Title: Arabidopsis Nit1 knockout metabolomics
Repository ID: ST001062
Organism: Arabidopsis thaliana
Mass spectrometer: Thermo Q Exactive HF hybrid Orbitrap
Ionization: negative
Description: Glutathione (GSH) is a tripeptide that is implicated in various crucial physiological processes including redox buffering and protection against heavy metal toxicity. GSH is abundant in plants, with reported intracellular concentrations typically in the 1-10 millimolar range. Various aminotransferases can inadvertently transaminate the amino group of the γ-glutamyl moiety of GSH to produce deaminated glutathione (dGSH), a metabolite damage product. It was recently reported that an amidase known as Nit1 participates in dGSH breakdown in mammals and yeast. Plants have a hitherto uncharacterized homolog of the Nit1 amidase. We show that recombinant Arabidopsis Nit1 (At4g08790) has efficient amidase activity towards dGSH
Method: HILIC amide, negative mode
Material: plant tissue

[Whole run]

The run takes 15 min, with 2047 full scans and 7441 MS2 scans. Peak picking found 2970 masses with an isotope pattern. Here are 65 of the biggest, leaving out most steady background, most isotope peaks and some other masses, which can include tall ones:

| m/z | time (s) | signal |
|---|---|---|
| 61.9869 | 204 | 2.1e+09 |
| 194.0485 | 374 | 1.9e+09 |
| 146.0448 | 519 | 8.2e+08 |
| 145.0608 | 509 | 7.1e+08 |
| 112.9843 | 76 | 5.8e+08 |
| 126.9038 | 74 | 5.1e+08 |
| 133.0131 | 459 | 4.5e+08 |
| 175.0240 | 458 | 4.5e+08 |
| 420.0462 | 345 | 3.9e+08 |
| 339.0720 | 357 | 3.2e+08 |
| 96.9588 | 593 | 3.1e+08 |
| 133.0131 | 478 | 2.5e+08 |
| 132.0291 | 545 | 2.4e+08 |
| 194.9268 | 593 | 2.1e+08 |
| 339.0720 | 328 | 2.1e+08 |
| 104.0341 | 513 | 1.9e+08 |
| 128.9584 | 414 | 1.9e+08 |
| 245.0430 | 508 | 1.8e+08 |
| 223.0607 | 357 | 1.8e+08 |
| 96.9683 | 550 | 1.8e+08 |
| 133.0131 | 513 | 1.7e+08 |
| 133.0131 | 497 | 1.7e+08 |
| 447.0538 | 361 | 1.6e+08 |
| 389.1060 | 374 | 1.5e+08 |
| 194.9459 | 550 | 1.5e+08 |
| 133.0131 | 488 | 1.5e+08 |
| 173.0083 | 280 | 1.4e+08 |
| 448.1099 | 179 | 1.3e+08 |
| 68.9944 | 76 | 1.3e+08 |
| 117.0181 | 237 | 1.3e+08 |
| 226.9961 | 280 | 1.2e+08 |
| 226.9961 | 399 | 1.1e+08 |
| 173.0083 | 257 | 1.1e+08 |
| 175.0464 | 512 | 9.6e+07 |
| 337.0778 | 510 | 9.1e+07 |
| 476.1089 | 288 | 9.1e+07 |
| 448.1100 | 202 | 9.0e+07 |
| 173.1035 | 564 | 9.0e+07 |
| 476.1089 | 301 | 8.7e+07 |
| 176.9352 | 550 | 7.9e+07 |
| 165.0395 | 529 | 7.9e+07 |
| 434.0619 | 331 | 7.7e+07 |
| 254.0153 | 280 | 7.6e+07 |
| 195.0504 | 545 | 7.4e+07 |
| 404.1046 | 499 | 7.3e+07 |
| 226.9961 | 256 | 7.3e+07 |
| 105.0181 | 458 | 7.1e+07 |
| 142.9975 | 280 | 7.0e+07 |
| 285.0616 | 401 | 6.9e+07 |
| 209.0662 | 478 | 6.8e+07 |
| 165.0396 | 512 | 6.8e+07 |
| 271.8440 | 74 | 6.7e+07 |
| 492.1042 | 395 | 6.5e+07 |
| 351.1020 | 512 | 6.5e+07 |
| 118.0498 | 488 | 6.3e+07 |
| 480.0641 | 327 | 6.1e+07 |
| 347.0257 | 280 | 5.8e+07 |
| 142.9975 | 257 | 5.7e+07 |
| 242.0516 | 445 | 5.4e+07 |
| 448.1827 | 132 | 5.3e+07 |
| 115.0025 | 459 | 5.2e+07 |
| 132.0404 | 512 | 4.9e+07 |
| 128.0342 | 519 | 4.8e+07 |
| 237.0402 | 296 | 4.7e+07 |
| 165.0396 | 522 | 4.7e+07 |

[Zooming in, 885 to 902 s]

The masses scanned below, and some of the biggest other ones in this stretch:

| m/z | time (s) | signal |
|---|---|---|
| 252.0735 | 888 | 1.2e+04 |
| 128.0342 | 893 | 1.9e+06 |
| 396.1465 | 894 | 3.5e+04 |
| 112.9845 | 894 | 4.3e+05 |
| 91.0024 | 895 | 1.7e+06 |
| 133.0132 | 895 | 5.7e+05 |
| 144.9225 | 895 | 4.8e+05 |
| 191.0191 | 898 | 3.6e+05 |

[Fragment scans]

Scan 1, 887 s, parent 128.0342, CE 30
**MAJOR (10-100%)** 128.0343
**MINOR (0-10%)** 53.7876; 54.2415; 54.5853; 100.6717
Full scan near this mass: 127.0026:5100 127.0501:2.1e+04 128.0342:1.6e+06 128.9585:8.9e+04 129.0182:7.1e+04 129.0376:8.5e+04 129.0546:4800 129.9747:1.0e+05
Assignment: Tentative composition C5H6NO3-. A better scan would help confirm this.

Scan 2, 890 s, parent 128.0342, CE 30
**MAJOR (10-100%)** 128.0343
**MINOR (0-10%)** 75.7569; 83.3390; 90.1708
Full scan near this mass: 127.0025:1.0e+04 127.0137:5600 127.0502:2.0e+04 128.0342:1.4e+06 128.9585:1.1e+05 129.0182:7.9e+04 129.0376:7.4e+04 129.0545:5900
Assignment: Tentative composition C5H6NO3-. A better scan would help confirm this.

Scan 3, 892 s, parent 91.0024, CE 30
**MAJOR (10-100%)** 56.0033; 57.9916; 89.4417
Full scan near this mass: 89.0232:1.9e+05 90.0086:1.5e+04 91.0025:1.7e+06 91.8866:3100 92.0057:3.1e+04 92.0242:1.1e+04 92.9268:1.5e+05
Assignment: Reads as inorganic or metal-containing ion. A better scan would help confirm this. (p = 0.78)

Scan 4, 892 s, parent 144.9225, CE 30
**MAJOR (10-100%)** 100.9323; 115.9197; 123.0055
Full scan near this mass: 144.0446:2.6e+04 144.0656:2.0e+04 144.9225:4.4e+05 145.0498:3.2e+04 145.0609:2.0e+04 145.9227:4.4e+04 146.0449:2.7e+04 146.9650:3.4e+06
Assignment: Reads as inorganic or metal-containing ion. A better scan would help confirm this. (p = 0.78)

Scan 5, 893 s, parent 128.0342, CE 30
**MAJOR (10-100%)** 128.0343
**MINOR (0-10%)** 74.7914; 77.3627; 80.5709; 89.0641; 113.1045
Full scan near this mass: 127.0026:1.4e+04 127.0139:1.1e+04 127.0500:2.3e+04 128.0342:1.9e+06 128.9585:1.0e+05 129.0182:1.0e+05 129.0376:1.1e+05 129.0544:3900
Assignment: Tentative composition C5H6NO3-. A better scan would help confirm this.

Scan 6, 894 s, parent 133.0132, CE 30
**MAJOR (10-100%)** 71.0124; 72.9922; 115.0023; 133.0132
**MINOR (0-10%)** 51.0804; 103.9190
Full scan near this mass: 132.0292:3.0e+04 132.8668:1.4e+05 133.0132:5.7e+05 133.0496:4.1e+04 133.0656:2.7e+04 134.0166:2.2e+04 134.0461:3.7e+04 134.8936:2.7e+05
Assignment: Ion formula C4H5O5-; adduct and structure open. (p = 0.92).
Peak formulas, by exact mass:
71.0124 C3H3O2- loss of CH2O3
72.9922 C2HO3- loss of C2H4O2
115.0023 C4H3O4- loss of H2O
133.0132 C4H5O5- precursor

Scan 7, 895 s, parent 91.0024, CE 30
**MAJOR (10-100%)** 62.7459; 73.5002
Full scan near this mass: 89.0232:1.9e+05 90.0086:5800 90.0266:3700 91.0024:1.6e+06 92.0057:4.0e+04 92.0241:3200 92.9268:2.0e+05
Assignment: Reads as inorganic or metal-containing ion. A better scan would help confirm this. (p = 0.78)

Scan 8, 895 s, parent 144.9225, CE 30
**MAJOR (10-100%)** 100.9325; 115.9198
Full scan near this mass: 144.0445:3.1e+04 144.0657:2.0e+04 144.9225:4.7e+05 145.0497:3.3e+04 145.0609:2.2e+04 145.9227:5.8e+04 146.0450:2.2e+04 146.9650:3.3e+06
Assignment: Reads as inorganic or metal-containing ion. (p = 0.80)

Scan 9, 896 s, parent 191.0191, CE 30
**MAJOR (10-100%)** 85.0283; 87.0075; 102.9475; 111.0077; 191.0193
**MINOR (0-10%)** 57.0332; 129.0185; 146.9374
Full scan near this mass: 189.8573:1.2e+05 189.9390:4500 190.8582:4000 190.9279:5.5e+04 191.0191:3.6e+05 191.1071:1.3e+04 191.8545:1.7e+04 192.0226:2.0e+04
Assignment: [M-H]- of Citric acid (C6H8O7); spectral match. O=C(O)CC(O)(CC(=O)O)C(=O)O.
Peak formulas, by exact mass:
57.0332 C3H5O-
85.0283 C4H5O2-
87.0075 C3H3O3-
111.0077 C5H3O3- loss of CH4O4
129.0185 C5H5O4- loss of CH2O3
191.0193 C6H7O7- precursor

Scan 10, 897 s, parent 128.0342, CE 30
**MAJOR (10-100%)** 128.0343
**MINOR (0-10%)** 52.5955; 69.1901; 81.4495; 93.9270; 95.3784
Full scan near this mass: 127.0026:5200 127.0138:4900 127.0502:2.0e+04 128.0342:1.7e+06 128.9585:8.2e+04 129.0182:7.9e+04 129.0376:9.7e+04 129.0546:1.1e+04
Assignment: Ion formula C5H6NO3-; adduct and structure open. A better scan would help confirm this.

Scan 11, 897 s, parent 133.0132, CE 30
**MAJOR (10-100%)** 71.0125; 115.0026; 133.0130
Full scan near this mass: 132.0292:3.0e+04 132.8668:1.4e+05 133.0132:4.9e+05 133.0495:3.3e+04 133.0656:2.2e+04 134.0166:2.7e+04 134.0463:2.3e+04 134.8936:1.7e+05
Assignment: Ion formula C4H5O5-; adduct and structure open. (p = 0.92).
Peak formulas, by exact mass:
71.0125 C3H3O2- loss of CH2O3
115.0026 C4H3O4- loss of H2O
133.0130 C4H5O5- precursor

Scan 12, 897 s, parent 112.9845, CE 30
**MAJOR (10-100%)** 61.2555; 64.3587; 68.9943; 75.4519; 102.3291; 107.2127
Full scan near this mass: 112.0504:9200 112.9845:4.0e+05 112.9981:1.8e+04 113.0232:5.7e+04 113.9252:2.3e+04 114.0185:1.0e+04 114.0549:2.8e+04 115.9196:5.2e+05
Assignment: Ion formula C2F3O2-; adduct and structure open. A better scan would help confirm this. Much of the strong signal is not assigned to this ion.

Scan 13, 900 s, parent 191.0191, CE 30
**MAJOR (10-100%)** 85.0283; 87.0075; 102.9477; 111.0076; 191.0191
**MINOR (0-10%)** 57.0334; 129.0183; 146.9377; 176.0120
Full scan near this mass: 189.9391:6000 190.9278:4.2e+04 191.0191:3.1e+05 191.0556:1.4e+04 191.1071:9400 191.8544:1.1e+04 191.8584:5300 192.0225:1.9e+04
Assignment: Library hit: Citric acid; C6H8O7; [M-H]-; C(O)(CC(=O)O)(CC(=O)O)C(=O)O. Isomers are not excluded.
Peak formulas, by exact mass:
57.0334 C3H5O-
85.0283 C4H5O2-
87.0075 C3H3O3-
111.0076 C5H3O3- loss of CH4O4
129.0183 C5H5O4- loss of CH2O3
191.0191 C6H7O7- precursor

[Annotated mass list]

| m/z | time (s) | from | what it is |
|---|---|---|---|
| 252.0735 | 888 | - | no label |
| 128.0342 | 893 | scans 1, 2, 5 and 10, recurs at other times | tentatively C5H6NO3- (perhaps background, or a peak's tail) |
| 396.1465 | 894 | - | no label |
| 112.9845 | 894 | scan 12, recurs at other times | probably C2F3O2- (the spectrum may be mixed) (perhaps background, or a peak's tail) |
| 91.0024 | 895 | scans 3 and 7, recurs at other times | probably an inorganic or metal-containing ion (perhaps background, or a peak's tail) |
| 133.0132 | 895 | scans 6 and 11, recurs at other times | C4H5O5- (perhaps background, or a peak's tail) |
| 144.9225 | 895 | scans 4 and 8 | probably an inorganic or metal-containing ion |
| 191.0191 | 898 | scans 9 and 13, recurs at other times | putatively Citric acid, C6H8O7 [M-H]- (perhaps background, or a peak's tail) |